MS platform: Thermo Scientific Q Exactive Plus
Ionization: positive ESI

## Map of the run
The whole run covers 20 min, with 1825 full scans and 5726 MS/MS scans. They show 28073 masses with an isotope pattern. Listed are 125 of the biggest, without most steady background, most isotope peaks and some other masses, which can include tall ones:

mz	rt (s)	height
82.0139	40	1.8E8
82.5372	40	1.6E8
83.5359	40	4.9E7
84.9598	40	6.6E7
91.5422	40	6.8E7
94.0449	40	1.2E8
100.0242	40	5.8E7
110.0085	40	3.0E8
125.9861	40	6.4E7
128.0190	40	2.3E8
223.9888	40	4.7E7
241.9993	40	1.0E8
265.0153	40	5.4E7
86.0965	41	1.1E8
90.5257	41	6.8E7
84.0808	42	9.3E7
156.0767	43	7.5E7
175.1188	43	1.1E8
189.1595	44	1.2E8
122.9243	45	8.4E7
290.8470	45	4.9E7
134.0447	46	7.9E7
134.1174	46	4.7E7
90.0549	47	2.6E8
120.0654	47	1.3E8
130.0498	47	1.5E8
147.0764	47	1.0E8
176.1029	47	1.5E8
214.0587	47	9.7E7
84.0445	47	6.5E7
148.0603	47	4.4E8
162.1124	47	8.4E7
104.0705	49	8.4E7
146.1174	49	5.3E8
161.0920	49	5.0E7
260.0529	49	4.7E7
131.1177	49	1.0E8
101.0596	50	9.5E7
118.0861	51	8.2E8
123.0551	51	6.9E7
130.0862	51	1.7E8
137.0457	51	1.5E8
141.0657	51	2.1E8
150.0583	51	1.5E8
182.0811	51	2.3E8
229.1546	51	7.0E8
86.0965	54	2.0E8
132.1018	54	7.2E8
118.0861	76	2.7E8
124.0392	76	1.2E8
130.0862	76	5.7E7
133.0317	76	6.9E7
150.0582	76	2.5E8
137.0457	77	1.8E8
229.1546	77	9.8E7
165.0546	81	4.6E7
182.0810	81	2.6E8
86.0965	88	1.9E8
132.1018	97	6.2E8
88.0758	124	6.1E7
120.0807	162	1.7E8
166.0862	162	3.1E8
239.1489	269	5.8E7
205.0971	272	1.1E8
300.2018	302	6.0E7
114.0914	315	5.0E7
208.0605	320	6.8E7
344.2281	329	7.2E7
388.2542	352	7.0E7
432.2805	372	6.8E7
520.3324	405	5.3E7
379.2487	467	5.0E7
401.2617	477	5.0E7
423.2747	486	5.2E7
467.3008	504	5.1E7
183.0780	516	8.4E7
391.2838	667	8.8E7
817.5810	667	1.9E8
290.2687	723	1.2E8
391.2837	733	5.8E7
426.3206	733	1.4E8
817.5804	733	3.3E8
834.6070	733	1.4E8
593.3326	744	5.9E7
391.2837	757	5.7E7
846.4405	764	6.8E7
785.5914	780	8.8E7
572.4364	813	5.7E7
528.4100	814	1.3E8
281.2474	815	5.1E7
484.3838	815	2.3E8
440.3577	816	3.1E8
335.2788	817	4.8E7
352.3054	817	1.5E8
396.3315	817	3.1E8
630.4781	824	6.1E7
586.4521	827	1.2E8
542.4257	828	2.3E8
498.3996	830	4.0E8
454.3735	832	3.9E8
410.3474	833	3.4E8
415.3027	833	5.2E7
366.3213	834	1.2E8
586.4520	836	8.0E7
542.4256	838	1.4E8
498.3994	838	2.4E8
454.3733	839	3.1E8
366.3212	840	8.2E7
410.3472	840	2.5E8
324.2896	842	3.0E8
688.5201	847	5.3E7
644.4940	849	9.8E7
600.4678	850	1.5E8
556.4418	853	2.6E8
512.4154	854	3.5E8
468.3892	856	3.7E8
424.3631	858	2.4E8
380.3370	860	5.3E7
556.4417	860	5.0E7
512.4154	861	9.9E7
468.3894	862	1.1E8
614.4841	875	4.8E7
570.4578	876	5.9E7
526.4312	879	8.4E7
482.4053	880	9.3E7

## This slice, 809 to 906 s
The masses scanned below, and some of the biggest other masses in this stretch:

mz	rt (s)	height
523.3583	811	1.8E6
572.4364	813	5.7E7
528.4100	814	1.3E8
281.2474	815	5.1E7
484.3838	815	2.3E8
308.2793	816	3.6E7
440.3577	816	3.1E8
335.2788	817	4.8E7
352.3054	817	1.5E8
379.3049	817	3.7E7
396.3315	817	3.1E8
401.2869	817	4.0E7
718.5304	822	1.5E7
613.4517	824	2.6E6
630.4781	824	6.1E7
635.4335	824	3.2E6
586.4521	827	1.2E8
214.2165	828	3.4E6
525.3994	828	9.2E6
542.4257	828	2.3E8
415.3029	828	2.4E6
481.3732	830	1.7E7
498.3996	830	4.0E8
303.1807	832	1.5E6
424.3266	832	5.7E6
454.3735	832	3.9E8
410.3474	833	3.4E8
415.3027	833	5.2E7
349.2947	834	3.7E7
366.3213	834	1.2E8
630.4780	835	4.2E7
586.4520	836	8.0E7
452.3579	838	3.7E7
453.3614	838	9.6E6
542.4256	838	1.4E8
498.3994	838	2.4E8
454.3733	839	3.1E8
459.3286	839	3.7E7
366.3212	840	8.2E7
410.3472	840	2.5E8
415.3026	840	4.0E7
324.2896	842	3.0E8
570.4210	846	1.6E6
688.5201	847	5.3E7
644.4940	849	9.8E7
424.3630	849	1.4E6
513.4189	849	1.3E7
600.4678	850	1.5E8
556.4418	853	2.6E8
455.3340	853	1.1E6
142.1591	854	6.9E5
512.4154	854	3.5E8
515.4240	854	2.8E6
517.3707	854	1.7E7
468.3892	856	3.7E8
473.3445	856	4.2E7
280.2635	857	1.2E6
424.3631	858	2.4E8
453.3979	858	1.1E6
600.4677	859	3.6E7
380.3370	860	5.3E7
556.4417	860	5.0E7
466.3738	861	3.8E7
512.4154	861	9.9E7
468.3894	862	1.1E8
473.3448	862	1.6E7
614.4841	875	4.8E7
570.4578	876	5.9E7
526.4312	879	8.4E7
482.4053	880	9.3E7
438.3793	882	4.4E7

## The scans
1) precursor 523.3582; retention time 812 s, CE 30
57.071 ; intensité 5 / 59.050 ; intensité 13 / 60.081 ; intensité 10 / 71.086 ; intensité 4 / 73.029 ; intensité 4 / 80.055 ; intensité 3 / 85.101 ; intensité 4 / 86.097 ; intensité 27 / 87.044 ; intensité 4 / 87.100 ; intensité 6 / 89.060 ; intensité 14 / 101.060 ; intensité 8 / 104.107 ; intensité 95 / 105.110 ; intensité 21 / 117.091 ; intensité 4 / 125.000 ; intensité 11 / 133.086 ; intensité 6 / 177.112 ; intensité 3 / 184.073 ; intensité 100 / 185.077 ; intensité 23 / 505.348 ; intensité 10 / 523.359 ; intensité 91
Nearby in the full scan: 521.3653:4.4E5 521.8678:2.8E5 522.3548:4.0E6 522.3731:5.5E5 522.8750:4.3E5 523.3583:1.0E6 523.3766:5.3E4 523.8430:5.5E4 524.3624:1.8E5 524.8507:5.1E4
Ion formula C26H53NO7P+; adduct and structure open. (p = 0.98) Class: Glycerophospholipids. What was isolated is the M+1 isotope of that ion.

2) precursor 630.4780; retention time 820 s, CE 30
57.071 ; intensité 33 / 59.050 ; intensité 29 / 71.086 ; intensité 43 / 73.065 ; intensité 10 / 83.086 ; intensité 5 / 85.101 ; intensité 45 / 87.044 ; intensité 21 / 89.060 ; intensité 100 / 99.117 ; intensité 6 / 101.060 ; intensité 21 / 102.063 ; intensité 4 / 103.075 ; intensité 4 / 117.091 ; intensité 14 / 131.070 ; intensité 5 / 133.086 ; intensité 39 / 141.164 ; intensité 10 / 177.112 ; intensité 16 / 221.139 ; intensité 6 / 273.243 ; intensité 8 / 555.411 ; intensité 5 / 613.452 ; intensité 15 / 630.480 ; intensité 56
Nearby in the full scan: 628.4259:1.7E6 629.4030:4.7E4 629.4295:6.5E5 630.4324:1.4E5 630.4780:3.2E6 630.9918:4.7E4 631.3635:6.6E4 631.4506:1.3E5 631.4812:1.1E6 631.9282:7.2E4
[M+NH4]+ of C31H64O11; a weak lead is CCCCCCCCCCCOCCOCCOCCOCCOCCOCCOCCOCCOCCOCCO or something close to it. (p = 0.57). Class: Organooxygen compounds.
Peaks: 57.071 C4H9+; 59.050 C3H7O+; 71.086 C5H11+; 73.065 C4H9O+; 83.086 C6H11+; 85.101 C6H13+; 87.044 C4H7O2+; 89.060 C4H9O2+; 99.117 C7H15+; 101.060 C5H9O2+; 103.075 C5H11O2+; 117.091 C6H13O2+; 131.070 C6H11O3+; 141.164 C10H21+; 177.112 C8H17O4+; 221.139 C10H21O5+; 273.243 C16H33O3+; 555.411 C28H59O10+ (loss of C3H9NO); 613.452 C31H65O11+ (loss of NH3); 630.480 C31H68NO11+ precursor

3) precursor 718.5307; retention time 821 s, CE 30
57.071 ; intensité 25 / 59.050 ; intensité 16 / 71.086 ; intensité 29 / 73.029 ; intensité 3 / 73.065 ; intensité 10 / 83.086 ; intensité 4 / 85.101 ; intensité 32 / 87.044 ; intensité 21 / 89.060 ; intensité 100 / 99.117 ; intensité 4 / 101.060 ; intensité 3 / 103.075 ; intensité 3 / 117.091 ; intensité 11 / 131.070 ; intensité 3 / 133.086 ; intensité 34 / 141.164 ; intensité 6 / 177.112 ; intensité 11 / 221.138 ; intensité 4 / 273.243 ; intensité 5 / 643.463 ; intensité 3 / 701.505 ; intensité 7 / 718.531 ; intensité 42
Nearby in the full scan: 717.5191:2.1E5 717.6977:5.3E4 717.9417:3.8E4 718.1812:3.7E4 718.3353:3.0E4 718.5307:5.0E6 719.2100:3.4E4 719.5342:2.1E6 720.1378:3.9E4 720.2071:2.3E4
Likely formula C35H72O13 ([M+NH4]+, ion C35H76NO13+). (p = 0.97). Class: Organooxygen compounds.
Possible structures for C35H72O13 [M+NH4]+ (probability): CCCCCCCCCCCOCCOCCOCCOCCOCCOCCOCCOCCOCCOCCOCCOCCO, p=0.48; other, p=0.52
Peaks: 57.071 C4H9+; 59.050 C3H7O+; 71.086 C5H11+; 73.065 C4H9O+; 85.101 C6H13+; 87.044 C4H7O2+; 89.060 C4H9O2+; 117.091 C6H13O2+; 141.164 C10H21+; 177.112 C8H17O4+; 221.138 C10H21O5+; 273.243 C16H33O3+; 701.505 C35H73O13+ (loss of NH3); 718.531 C35H76NO13+ precursor

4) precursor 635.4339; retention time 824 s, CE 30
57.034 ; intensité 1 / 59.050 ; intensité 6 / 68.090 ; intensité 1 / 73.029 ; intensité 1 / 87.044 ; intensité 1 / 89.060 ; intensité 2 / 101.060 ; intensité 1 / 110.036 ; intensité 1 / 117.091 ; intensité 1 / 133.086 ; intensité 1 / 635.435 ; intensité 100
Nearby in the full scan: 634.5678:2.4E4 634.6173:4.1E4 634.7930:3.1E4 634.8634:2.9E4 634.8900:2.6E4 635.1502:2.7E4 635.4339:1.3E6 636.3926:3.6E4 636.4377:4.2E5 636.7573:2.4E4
Comes out with scan 2, and together they fit one molecule, C31H64O11, as [M+NH4]+ there and [M+Na]+ here. That would make the ion C31H64NaO11+.
Peaks: 57.034 C3H5O+; 59.050 C3H7O+; 73.029 C3H5O2+; 87.044 C4H7O2+; 89.060 C4H9O2+; 101.060 C5H9O2+; 110.036 C6H6O2+•; 117.091 C6H13O2+; 635.435 C31H64NaO11+ precursor

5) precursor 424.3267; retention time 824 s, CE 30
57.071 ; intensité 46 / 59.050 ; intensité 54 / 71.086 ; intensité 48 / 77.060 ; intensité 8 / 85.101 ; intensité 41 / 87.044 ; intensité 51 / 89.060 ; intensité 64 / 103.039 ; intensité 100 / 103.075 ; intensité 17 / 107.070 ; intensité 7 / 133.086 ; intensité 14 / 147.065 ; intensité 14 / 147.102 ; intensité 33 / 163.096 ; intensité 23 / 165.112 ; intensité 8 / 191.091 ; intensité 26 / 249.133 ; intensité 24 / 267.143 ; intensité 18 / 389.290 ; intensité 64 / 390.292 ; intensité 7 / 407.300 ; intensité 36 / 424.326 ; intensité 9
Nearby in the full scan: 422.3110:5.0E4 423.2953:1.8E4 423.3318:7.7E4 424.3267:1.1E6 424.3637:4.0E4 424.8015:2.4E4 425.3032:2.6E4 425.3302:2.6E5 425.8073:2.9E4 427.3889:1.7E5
Likely formula C21H42O7 ([M+NH4]+, ion C21H46NO7+). (p = 0.91). Class: Carboxylic acids and derivatives.
Peaks: 57.071 C4H9+; 59.050 C3H7O+; 71.086 C5H11+; 77.060 C3H9O2+; 85.101 C6H13+; 87.044 C4H7O2+; 89.060 C4H9O2+; 103.039 C4H7O3+; 103.075 C5H11O2+; 107.070 C4H11O3+; 147.065 C6H11O4+; 147.102 C7H15O3+; 163.096 C7H15O4+; 165.112 C7H17O4+; 191.091 C8H15O5+; 267.143 C11H23O7+ (loss of C10H23N); 389.290 C21H41O6+ (loss of H2O + NH3); 407.300 C21H43O7+ (loss of NH3); 424.326 C21H46NO7+ precursor

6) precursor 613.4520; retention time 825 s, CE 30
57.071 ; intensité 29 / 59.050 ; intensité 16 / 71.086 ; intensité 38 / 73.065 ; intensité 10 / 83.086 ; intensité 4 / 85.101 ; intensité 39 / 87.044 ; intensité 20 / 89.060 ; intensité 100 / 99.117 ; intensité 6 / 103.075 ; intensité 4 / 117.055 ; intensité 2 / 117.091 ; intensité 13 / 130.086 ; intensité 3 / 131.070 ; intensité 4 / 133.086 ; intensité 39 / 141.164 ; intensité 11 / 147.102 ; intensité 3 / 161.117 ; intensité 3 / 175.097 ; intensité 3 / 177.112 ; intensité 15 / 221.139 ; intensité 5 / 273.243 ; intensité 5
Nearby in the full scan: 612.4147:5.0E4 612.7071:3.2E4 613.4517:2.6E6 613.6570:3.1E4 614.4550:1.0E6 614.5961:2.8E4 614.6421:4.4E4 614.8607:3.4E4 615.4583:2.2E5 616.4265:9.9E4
Appears at about the same time as scan 2, and the two masses fit one molecule, C31H64O11, as [M+NH4]+ there and [M+H]+ here. So this ion is probably C31H65O11+.
Possible structures for C31H64O11 [M+H]+ (probability): CCCCCCCCCCCOCCOCCOCCOCCOCCOCCOCCOCCOCCOCCO, p=0.17; CCCCCCCCCCOCCCOCCOCCOCCOCCOCCOCCOCCOCCOCCO (in silico), p=0.06; CCCCCCCCCCOCC(C)OCCOCCOCCOCCOCCOCCOCCOCCOCCO (in silico), p=0.03; other, p=0.74
Peaks: 57.071 C4H9+; 59.050 C3H7O+; 71.086 C5H11+; 73.065 C4H9O+; 83.086 C6H11+; 85.101 C6H13+; 87.044 C4H7O2+; 89.060 C4H9O2+; 99.117 C7H15+; 117.091 C6H13O2+; 131.070 C6H11O3+; 141.164 C10H21+; 177.112 C8H17O4+; 221.139 C10H21O5+; 273.243 C16H33O3+

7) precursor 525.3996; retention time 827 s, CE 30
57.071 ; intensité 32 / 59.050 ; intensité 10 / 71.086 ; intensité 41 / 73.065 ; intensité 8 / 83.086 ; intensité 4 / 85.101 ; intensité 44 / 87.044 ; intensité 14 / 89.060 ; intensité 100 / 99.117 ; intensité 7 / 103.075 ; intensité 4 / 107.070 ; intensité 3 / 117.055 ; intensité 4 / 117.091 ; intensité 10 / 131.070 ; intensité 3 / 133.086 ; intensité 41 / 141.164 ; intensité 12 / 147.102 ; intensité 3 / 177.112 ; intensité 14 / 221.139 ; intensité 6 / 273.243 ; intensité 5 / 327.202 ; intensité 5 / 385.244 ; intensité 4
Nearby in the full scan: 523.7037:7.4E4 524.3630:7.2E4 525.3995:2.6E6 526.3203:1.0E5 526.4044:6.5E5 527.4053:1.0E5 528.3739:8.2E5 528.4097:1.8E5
Likely formula C27H56O9 ([M+H]+, ion C27H57O9+). (p = 0.98). Class: Organooxygen compounds.
Peaks: 57.071 C4H9+; 59.050 C3H7O+; 71.086 C5H11+; 73.065 C4H9O+; 83.086 C6H11+; 85.101 C6H13+; 87.044 C4H7O2+; 89.060 C4H9O2+; 99.117 C7H15+; 117.091 C6H13O2+; 141.164 C10H21+; 177.112 C8H17O4+; 221.139 C10H21O5+; 273.243 C16H33O3+; 327.202 C14H31O8+ (loss of C13H26O)

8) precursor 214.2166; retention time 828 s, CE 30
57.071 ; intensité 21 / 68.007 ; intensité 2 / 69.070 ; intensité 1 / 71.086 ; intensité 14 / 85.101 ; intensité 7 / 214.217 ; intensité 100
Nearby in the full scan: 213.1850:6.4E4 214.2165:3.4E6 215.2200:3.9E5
Ion formula C13H28NO+; adduct and structure open. (p = 1.00).
Peaks: 57.071 C4H9+ (loss of C9H19NO); 71.086 C5H11+ (loss of C8H17NO); 85.101 C6H13+ (loss of C7H15NO); 214.217 C13H28NO+ precursor

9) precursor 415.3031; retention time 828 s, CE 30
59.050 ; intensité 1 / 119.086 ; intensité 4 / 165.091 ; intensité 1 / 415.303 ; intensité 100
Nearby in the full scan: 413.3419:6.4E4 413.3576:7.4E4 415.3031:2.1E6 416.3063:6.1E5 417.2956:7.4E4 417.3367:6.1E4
Likely formula C21H44O6 ([M+Na]+, ion C21H44NaO6+). (p = 0.91). Class: Organooxygen compounds. Another ion of the same compound would help confirm this.
Peaks: 59.050 C3H7O+; 119.086 C9H11+; 165.091 C10H13O2+; 415.303 C21H44NaO6+ precursor

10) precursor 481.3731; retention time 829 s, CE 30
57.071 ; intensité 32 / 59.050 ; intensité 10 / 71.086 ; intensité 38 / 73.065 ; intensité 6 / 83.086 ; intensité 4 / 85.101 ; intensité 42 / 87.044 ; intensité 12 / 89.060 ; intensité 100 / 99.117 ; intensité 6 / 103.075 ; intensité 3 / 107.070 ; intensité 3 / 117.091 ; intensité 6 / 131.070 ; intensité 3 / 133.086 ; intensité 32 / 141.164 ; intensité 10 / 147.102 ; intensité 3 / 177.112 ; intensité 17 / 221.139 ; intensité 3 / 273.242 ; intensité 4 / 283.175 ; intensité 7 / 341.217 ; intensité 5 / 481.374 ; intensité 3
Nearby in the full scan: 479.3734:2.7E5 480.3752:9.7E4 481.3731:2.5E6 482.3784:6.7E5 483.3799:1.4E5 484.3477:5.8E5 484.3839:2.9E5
Ion formula C25H53O8+; adduct and structure open. (p = 0.98). Class: Organooxygen compounds.
Peaks: 57.071 C4H9+; 59.050 C3H7O+; 71.086 C5H11+; 73.065 C4H9O+; 85.101 C6H13+; 87.044 C4H7O2+; 89.060 C4H9O2+; 99.117 C7H15+; 117.091 C6H13O2+; 141.164 C10H21+; 177.112 C8H17O4+; 283.175 C12H27O7+ (loss of C13H26O); 341.217 C15H33O8+ (loss of C10H20); 481.374 C25H53O8+ precursor

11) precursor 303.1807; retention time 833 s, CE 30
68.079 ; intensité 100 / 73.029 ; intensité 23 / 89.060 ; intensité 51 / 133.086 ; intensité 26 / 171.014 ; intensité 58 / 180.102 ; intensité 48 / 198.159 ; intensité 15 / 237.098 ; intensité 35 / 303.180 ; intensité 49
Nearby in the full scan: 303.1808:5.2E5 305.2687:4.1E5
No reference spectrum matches. No confident formula. Low-mass fragments fit 89.060 C4H9O2+, 73.029 C3H5O2+. Commonly read as 89.060 (polyethylene glycol unit), though other structures fit.

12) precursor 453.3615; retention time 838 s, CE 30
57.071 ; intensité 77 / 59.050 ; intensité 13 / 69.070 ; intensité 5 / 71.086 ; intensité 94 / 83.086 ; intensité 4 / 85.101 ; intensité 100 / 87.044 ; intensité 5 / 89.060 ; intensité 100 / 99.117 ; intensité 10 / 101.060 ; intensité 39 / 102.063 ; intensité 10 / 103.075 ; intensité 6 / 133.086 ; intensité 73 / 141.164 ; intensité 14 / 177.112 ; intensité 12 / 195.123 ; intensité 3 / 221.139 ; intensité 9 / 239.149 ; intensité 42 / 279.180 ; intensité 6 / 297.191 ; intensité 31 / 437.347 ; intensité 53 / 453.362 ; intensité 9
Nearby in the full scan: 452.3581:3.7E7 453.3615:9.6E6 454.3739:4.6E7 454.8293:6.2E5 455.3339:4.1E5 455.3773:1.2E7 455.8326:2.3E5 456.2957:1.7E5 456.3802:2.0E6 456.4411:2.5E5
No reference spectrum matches. No confident formula. Low-mass fragments fit 141.164 C10H21+, 103.075 C5H11O2+, 101.060 C5H9O2+, 99.117 C7H15+, 89.060 C4H9O2+, 87.044 C4H7O2+, 85.101 C6H13+, 71.086 C5H11+, 59.050 C3H7O+, 57.071 C4H9+. Commonly read as 89.060 (polyethylene glycol unit), though other structures fit.

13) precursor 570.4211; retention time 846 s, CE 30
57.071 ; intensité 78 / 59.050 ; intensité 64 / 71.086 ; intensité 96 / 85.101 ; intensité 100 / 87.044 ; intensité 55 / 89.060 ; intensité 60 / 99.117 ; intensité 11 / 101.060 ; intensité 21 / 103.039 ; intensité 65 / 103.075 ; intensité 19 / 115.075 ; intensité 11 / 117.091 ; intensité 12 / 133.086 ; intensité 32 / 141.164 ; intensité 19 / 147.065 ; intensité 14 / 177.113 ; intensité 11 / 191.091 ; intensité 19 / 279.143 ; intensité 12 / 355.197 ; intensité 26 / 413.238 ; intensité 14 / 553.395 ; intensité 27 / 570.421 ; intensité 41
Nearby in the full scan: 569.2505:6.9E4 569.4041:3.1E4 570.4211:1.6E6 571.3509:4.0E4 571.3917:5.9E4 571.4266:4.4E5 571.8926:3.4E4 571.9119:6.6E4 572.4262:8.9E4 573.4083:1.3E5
Likely formula C28H56O10 ([M+NH4]+, ion C28H60NO10+). (p = 0.93). Class: Carboxylic acids and derivatives.
Peaks: 57.071 C4H9+; 59.050 C3H7O+; 71.086 C5H11+; 85.101 C6H13+; 87.044 C4H7O2+; 89.060 C4H9O2+; 99.117 C7H15+; 101.060 C5H9O2+; 103.039 C4H7O3+; 103.075 C5H11O2+; 115.075 C6H11O2+; 117.091 C6H13O2+; 141.164 C10H21+; 147.065 C6H11O4+; 177.113 C8H17O4+; 191.091 C8H15O5+; 279.143 C12H23O7+; 355.197 C15H31O9+; 413.238 C18H37O10+ (loss of C10H23N); 553.395 C28H57O10+ (loss of NH3); 570.421 C28H60NO10+ precursor

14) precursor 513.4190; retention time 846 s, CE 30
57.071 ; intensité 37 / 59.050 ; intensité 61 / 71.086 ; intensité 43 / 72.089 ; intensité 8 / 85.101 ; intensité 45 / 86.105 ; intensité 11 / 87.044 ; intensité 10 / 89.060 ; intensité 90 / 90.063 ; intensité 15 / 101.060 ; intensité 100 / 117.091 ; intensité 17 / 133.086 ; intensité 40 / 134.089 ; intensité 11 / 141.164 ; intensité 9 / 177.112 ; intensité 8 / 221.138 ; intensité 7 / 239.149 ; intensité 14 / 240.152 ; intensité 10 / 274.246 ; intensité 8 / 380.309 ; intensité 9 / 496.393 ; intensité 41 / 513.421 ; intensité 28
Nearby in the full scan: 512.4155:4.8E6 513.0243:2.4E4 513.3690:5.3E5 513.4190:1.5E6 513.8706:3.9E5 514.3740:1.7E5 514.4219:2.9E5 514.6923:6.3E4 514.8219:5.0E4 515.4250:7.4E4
Likely formula C26H54O8 ([M+NH4]+, ion C26H58NO8+). (p = 0.92) Class: Organooxygen compounds. What was isolated is the M+1 isotope of that ion.

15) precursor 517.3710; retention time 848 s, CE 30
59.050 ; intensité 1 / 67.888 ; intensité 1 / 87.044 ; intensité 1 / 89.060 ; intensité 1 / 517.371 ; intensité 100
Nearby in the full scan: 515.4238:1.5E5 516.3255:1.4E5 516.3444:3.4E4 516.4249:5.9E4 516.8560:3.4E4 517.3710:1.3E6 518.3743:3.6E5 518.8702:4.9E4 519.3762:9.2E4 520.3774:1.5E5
Likely formula C26H54O8 ([M+Na]+, ion C26H54NaO8+). (p = 0.92). Class: Organooxygen compounds. Another ion of the same compound would help confirm this.
Peaks: 59.050 C3H7O+; 87.044 C4H7O2+; 89.060 C4H9O2+; 517.371 C26H54NaO8+ precursor

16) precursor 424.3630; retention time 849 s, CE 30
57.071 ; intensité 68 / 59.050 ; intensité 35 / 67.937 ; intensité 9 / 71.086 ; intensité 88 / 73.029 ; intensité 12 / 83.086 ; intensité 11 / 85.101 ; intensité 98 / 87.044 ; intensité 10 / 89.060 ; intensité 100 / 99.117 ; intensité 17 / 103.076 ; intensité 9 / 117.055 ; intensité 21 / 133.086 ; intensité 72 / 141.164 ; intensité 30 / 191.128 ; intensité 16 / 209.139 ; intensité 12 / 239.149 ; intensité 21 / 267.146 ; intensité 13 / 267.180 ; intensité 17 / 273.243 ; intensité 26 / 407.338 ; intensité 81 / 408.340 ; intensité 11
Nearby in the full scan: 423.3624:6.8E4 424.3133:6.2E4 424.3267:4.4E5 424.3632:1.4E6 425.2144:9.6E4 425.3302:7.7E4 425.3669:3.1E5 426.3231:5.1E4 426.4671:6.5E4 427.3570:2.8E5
Likely formula C22H46O6 ([M+NH4]+, ion C22H50NO6+). (p = 0.94). Class: Organooxygen compounds.
Peaks: 57.071 C4H9+; 59.050 C3H7O+; 71.086 C5H11+; 73.029 C3H5O2+; 83.086 C6H11+; 85.101 C6H13+; 87.044 C4H7O2+; 99.117 C7H15+; 103.076 C5H11O2+; 117.055 C5H9O3+; 141.164 C10H21+; 191.128 C9H19O4+; 239.149 C10H23O6+ (loss of C12H27N); 267.180 C12H27O6+ (loss of C10H23N); 407.338 C22H47O6+ (loss of NH3)

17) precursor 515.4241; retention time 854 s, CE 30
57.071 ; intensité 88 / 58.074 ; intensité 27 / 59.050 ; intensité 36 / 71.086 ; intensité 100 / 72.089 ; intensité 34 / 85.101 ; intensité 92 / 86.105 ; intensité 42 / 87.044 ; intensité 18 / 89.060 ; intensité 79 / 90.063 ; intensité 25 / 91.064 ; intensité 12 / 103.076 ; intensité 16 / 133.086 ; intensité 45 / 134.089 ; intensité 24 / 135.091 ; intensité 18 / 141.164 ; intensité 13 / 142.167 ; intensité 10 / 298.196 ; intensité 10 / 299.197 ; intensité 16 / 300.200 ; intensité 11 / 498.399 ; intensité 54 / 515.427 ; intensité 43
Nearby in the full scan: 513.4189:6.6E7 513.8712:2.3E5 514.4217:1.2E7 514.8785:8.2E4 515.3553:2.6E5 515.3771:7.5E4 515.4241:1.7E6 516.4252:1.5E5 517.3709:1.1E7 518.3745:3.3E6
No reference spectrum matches. No confident formula. Low-mass fragments fit 141.164 C10H21+, 103.076 C5H11O2+, 89.060 C4H9O2+, 87.044 C4H7O2+, 85.101 C6H13+, 71.086 C5H11+. Commonly read as 89.060 (polyethylene glycol unit), though other structures fit.

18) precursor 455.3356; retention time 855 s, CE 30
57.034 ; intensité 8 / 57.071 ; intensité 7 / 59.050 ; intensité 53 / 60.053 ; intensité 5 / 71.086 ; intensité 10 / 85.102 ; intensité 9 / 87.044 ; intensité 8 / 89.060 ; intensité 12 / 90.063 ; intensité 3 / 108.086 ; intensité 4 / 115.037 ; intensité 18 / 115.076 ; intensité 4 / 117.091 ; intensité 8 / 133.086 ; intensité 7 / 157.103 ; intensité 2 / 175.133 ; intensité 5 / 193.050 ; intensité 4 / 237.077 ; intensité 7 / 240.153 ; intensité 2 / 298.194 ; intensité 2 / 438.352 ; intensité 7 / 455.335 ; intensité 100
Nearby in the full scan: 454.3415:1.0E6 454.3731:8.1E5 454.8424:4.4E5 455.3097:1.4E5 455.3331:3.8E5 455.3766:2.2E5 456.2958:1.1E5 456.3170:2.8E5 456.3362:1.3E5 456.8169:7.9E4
Likely formula C24H48O6 ([M+Na]+, ion C24H48NaO6+). (p = 0.77) The spectrum may be mixed.
Peaks: 57.034 C3H5O+; 57.071 C4H9+; 59.050 C3H7O+; 71.086 C5H11+; 85.102 C6H13+; 87.044 C4H7O2+; 115.037 C3H8NaO3+; 115.076 C6H11O2+; 117.091 C6H13O2+; 175.133 C9H19O3+; 455.335 C24H48NaO6+ precursor

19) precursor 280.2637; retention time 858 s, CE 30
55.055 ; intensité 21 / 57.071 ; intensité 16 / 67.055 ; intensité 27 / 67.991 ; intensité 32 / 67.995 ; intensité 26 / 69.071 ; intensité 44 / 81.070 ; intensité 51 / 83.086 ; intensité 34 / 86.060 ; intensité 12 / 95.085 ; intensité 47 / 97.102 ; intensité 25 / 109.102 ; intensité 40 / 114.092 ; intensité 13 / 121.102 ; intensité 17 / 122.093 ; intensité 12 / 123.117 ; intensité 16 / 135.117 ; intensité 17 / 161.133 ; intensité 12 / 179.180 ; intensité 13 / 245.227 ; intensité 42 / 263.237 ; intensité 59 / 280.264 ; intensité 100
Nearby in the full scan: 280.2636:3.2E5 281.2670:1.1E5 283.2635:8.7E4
A weak lead: FA 18:2 amide, C18H33NO, [M+H]+. (p = 0.64).
Peaks: 55.055 C4H7+; 57.071 C4H9+; 67.055 C5H7+; 69.071 C5H9+; 81.070 C6H9+ (loss of C12H25NO); 83.086 C6H11+ (loss of C12H23NO); 86.060 C4H8NO+ (loss of C14H26); 95.085 C7H11+ (loss of C11H23NO); 97.102 C7H13+ (loss of C11H21NO); 109.102 C8H13+ (loss of C10H21NO); 114.092 C6H12NO+ (loss of C12H22); 121.102 C9H13+ (loss of C9H21NO); 123.117 C9H15+ (loss of C9H19NO); 135.117 C10H15+ (loss of C8H19NO); 179.180 C13H23+ (loss of C5H11NO); 245.227 C18H29+ (loss of H2O + NH3); 263.237 C18H31O+ (loss of NH3); 280.264 C18H34NO+ precursor

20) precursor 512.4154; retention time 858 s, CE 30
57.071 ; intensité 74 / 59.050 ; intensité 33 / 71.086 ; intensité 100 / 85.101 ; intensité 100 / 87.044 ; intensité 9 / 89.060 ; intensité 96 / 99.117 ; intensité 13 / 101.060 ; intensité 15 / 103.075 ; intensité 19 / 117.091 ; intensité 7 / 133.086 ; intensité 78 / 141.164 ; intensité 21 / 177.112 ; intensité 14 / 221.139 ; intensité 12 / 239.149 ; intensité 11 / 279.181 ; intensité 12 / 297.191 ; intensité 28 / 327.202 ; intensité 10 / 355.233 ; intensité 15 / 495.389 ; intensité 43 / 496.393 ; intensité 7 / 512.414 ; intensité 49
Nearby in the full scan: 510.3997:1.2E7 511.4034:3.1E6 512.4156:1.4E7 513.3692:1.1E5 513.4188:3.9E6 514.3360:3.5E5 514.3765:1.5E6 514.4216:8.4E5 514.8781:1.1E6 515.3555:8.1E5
Elutes with scan 15, and together they fit one molecule, C26H54O8, as [M+Na]+ there and [M+NH4]+ here. [M+NH4]+ of C26H54O8; a weak lead is Dodecylheptaglycol, CCCCCCCCCCCCOCCOCCOCCOCCOCCOCCOCCO or something close to it. (p = 0.51). Class: Organooxygen compounds.
Peaks: 57.071 C4H9+; 59.050 C3H7O+; 71.086 C5H11+; 85.101 C6H13+; 87.044 C4H7O2+; 89.060 C4H9O2+; 99.117 C7H15+; 101.060 C5H9O2+; 103.075 C5H11O2+; 117.091 C6H13O2+; 141.164 C10H21+; 177.112 C8H17O4+; 221.139 C10H21O5+; 239.149 C10H23O6+; 279.181 C13H27O6+; 297.191 C13H29O7+; 327.202 C14H31O8+ (loss of C12H27N); 355.233 C16H35O8+ (loss of C10H23N); 495.389 C26H55O8+ (loss of NH3); 512.414 C26H58NO8+ precursor

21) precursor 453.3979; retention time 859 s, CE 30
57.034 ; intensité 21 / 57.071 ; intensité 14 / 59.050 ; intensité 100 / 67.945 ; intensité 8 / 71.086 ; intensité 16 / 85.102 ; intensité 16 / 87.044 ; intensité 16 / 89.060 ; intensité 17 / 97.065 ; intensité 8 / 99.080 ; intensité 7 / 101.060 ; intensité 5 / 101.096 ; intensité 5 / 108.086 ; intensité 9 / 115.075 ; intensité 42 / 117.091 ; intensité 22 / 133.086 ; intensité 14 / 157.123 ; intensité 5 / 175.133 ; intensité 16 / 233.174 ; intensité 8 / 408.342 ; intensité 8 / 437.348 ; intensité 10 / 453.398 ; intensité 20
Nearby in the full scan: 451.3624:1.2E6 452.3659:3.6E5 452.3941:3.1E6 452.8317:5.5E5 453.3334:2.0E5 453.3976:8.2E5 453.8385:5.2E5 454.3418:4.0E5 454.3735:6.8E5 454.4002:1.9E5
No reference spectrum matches. No confident formula. Low-mass fragments fit 117.091 C6H13O2+, 115.075 C6H11O2+, 101.060 C5H9O2+, 99.080 C6H11O+, 97.065 C6H9O+, 89.060 C4H9O2+, 87.044 C4H7O2+, 85.102 C6H13+, 71.086 C5H11+, 59.050 C3H7O+. Commonly read as 89.060 (polyethylene glycol unit), though other structures fit. The spectrum may be mixed.

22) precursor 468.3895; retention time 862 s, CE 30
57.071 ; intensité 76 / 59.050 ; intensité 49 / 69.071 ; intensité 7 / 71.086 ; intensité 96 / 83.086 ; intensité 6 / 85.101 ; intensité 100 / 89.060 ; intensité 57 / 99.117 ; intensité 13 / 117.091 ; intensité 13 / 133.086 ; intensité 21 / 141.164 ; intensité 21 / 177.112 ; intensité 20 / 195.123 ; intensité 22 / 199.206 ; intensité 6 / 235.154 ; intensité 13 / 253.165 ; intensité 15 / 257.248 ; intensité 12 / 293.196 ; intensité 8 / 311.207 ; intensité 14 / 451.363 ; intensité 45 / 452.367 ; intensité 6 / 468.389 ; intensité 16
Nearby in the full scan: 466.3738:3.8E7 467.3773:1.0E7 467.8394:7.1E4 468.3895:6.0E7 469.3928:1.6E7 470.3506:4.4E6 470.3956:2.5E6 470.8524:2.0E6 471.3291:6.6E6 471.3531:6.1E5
[M+NH4]+ of C24H50O7; a weak lead is Hexaethylene glycol monododecyl ether, CCCCCCCCCCCCOCCOCCOCCOCCOCCOCCO or something close to it. (p = 0.53). Class: Organooxygen compounds.
Peaks: 57.071 C4H9+; 59.050 C3H7O+; 69.071 C5H9+; 71.086 C5H11+; 83.086 C6H11+; 85.101 C6H13+; 99.117 C7H15+; 117.091 C6H13O2+; 141.164 C10H21+; 195.123 C8H19O5+; 199.206 C13H27O+; 235.154 C11H23O5+; 253.165 C11H25O6+; 257.248 C16H33O2+; 311.207 C14H31O7+ (loss of C10H23N); 451.363 C24H51O7+ (loss of NH3); 468.389 C24H54NO7+ precursor

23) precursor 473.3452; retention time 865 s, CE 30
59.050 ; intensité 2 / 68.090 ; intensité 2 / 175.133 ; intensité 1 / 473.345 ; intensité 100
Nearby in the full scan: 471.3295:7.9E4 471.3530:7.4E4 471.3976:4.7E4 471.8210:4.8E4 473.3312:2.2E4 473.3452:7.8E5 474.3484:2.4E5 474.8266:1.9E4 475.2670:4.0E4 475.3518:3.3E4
Elutes with scan 22, and the two masses fit one molecule, C24H50O7, as [M+NH4]+ there and [M+Na]+ here. So this ion is probably C24H50NaO7+.
Peaks: 59.050 C3H7O+; 175.133 C9H19O3+; 473.345 C24H50NaO7+ precursor

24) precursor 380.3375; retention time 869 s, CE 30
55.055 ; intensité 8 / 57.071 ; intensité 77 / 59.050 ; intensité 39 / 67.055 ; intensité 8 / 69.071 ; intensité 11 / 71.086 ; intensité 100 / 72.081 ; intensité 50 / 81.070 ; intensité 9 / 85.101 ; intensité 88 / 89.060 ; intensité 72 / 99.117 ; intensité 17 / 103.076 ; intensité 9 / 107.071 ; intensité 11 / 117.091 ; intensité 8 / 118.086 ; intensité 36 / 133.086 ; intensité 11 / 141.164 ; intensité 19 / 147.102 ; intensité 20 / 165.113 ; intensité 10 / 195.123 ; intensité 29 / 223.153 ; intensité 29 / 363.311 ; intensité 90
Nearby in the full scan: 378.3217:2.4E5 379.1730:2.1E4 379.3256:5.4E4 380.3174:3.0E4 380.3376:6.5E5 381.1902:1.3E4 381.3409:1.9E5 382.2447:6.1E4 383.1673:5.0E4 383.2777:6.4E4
Ion formula C20H46NO5+; adduct and structure open. (p = 0.98). Class: Organooxygen compounds.
Peaks: 55.055 C4H7+; 57.071 C4H9+; 59.050 C3H7O+; 67.055 C5H7+; 69.071 C5H9+; 71.086 C5H11+; 81.070 C6H9+; 85.101 C6H13+; 99.117 C7H15+; 103.076 C5H11O2+; 107.071 C4H11O3+; 117.091 C6H13O2+; 141.164 C10H21+; 147.102 C7H15O3+; 165.113 C7H17O4+; 195.123 C8H19O5+ (loss of C12H27N); 223.153 C10H23O5+ (loss of C10H23N); 363.311 C20H43O5+ (loss of NH3)

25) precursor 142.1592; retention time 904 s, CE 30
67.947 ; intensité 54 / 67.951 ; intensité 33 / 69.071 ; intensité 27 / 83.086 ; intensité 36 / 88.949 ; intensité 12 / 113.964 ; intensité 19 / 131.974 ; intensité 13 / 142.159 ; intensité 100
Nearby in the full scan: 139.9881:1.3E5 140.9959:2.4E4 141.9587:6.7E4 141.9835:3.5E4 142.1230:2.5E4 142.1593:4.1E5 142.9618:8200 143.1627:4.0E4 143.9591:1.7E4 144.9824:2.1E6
Best ion formula, uncertain: C9H20N+.

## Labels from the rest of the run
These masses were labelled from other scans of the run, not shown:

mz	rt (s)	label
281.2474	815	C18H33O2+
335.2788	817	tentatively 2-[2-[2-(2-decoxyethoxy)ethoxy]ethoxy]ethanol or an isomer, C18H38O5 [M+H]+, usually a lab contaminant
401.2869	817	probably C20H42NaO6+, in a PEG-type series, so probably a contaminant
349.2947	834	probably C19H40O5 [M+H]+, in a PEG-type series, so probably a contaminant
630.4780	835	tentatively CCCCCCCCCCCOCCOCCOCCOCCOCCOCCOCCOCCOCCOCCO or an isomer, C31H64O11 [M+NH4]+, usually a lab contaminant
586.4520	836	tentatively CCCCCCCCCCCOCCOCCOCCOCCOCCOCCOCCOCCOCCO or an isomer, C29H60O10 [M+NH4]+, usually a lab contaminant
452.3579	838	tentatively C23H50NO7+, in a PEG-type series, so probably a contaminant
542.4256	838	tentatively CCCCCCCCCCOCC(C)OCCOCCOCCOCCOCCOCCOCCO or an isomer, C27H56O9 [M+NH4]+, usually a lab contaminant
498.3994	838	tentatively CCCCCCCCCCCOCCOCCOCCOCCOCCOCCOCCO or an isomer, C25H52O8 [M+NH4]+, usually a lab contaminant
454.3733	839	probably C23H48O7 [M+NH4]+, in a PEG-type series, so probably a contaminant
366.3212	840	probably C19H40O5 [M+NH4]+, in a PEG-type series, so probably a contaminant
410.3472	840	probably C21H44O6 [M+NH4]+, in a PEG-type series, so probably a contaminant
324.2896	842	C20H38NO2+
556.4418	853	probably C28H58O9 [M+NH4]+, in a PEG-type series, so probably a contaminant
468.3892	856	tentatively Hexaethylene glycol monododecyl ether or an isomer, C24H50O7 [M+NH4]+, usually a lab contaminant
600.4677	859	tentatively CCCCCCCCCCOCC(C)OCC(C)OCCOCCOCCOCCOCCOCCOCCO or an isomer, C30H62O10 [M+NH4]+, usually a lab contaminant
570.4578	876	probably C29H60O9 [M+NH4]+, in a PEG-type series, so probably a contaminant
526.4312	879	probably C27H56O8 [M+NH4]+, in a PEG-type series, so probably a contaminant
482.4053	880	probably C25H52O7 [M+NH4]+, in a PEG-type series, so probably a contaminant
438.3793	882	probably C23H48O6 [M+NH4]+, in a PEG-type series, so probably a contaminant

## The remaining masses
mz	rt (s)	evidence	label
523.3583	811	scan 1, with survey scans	probably an isotope peak of 522.3548
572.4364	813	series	likely an ethoxylated polymer, in a series with steps of C2H4O
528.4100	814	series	likely an ethoxylated polymer, in a series with steps of C2H4O
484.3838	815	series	likely an ethoxylated polymer, in a series with steps of C2H4O
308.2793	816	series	likely an ethoxylated polymer, in a series with steps of C2H4O
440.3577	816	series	likely an ethoxylated polymer, in a series with steps of C2H4O
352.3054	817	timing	probably [M+NH4]+ of the molecule that gives 335.2788 (C18H38O5), usually a lab contaminant
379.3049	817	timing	probably [M+H]+ of the molecule that gives 401.2869 (C20H42O6), in a PEG-type series, so probably a contaminant
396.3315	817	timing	probably [M+NH4]+ of the molecule that gives 401.2869 (C20H42O6), in a PEG-type series, so probably a contaminant
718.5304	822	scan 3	probably C35H72O13 [M+NH4]+, in a PEG-type series, so probably a contaminant
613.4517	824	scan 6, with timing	probably [M+H]+ of the molecule that gives 630.4781 (tentatively CCCCCCCCCCCOCCOCCOCCOCCOCCOCCOCCOCCOCCOCCO or an isomer), usually a lab contaminant
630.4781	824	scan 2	tentatively CCCCCCCCCCCOCCOCCOCCOCCOCCOCCOCCOCCOCCOCCO or an isomer, C31H64O11 [M+NH4]+, usually a lab contaminant
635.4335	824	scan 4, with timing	probably [M+Na]+ of the molecule that gives 630.4781 (tentatively CCCCCCCCCCCOCCOCCOCCOCCOCCOCCOCCOCCOCCOCCO or an isomer), usually a lab contaminant
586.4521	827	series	likely an ethoxylated polymer, in a series with steps of C2H4O
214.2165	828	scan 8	C13H28NO+
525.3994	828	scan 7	probably C27H56O9 [M+H]+, in a PEG-type series, so probably a contaminant
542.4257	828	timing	probably [M+NH4]+ of the molecule that gives 525.3994 (C27H56O9), in a PEG-type series, so probably a contaminant
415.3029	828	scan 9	probably C21H44O6 [M+Na]+
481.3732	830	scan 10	C25H53O8+, in a PEG-type series, so probably a contaminant
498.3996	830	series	likely an ethoxylated polymer, in a series with steps of C2H4O
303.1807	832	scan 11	unassigned
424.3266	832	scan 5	probably C21H42O7 [M+NH4]+, in a PEG-type series, so probably a contaminant
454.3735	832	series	likely an ethoxylated polymer, in a series with steps of C2H4O
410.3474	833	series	likely an ethoxylated polymer, in a series with steps of C2H4O
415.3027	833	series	likely an ethoxylated polymer, in a series with steps of C2H4O
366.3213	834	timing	probably [M+NH4]+ of the molecule that gives 349.2947 (C19H40O5), in a PEG-type series, so probably a contaminant
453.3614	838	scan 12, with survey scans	probably an isotope peak of 452.3579
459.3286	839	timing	probably [M+Na]+ of the molecule that gives 454.3733 (C23H48O7), in a PEG-type series, so probably a contaminant
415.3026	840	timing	probably [M+Na]+ of the molecule that gives 410.3472 (C21H44O6), in a PEG-type series, so probably a contaminant
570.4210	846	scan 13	probably C28H56O10 [M+NH4]+
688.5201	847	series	likely an ethoxylated polymer, in a series with steps of C2H4O
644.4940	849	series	likely an ethoxylated polymer, in a series with steps of C2H4O
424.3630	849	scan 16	probably C22H46O6 [M+NH4]+
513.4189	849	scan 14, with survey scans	probably an isotope peak of 512.4155
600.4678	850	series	likely an ethoxylated polymer, in a series with steps of C2H4O
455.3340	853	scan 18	probably C24H48O6 [M+Na]+ (the spectrum may be mixed)
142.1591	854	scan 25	tentatively C9H20N+
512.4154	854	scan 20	tentatively Dodecylheptaglycol or an isomer, C26H54O8 [M+NH4]+, usually a lab contaminant
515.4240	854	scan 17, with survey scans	probably an isotope peak of 512.4154
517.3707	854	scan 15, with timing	probably [M+Na]+ of the molecule that gives 512.4154 (tentatively Dodecylheptaglycol or an isomer), usually a lab contaminant
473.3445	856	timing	probably [M+Na]+ of the molecule that gives 468.3892 (tentatively Hexaethylene glycol monododecyl ether or an isomer), usually a lab contaminant
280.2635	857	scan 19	tentatively FA 18:2 amide, C18H33NO [M+H]+
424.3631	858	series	likely an ethoxylated polymer, in a series with steps of C2H4O
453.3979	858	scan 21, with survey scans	probably an isotope peak of 452.3942
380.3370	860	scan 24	C20H46NO5+, in a PEG-type series, so probably a contaminant
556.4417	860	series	likely an ethoxylated polymer, in a series with steps of C2H4O
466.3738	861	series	likely an ethoxylated polymer, in a series with steps of C2H4O
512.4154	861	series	likely an ethoxylated polymer, in a series with steps of C2H4O
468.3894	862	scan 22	tentatively Hexaethylene glycol monododecyl ether or an isomer, C24H50O7 [M+NH4]+, usually a lab contaminant
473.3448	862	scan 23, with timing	probably [M+Na]+ of the molecule that gives 468.3894 (tentatively Hexaethylene glycol monododecyl ether or an isomer), usually a lab contaminant
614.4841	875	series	likely an ethoxylated polymer, in a series with steps of C2H4O

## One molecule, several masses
- At 817 s, 2 masses probably come from one molecule, tentatively 2-[2-[2-(2-decoxyethoxy)ethoxy]ethoxy]ethanol or an isomer (C18H38O5), usually a lab contaminant: 335.2788 [M+H]+ and 352.3054 [M+NH4]+.
- At 817 s, 3 masses probably come from one molecule, C20H42O6, in a PEG-type series, so probably a contaminant: 401.2869 [M+Na]+, 379.3049 [M+H]+ and 396.3315 [M+NH4]+.
- At 824 s, 3 masses probably come from one molecule, tentatively CCCCCCCCCCCOCCOCCOCCOCCOCCOCCOCCOCCOCCOCCO or an isomer (C31H64O11), usually a lab contaminant: 630.4781 [M+NH4]+, 613.4517 [M+H]+ and 635.4335 [M+Na]+.
- At 828 s, 2 masses probably come from one molecule, C27H56O9, in a PEG-type series, so probably a contaminant: 525.3994 [M+H]+ and 542.4257 [M+NH4]+.
- At 834 s, 2 masses probably come from one molecule, C19H40O5, in a PEG-type series, so probably a contaminant: 349.2947 [M+H]+ and 366.3213 [M+NH4]+.
- At 839 s, 2 masses probably come from one molecule, C23H48O7, in a PEG-type series, so probably a contaminant: 454.3733 [M+NH4]+ and 459.3286 [M+Na]+.
- At 840 s, 2 masses probably come from one molecule, C21H44O6, in a PEG-type series, so probably a contaminant: 410.3472 [M+NH4]+ and 415.3026 [M+Na]+.
- At 854 s, 2 masses probably come from one molecule, tentatively Dodecylheptaglycol or an isomer (C26H54O8), usually a lab contaminant: 512.4154 [M+NH4]+ and 517.3707 [M+Na]+.
- At 856 s, 2 masses probably come from one molecule, tentatively Hexaethylene glycol monododecyl ether or an isomer (C24H50O7), usually a lab contaminant: 468.3892 [M+NH4]+ and 473.3445 [M+Na]+.
- At 862 s, 2 masses probably come from one molecule, tentatively Hexaethylene glycol monododecyl ether or an isomer (C24H50O7), usually a lab contaminant: 468.3894 [M+NH4]+ and 473.3448 [M+Na]+.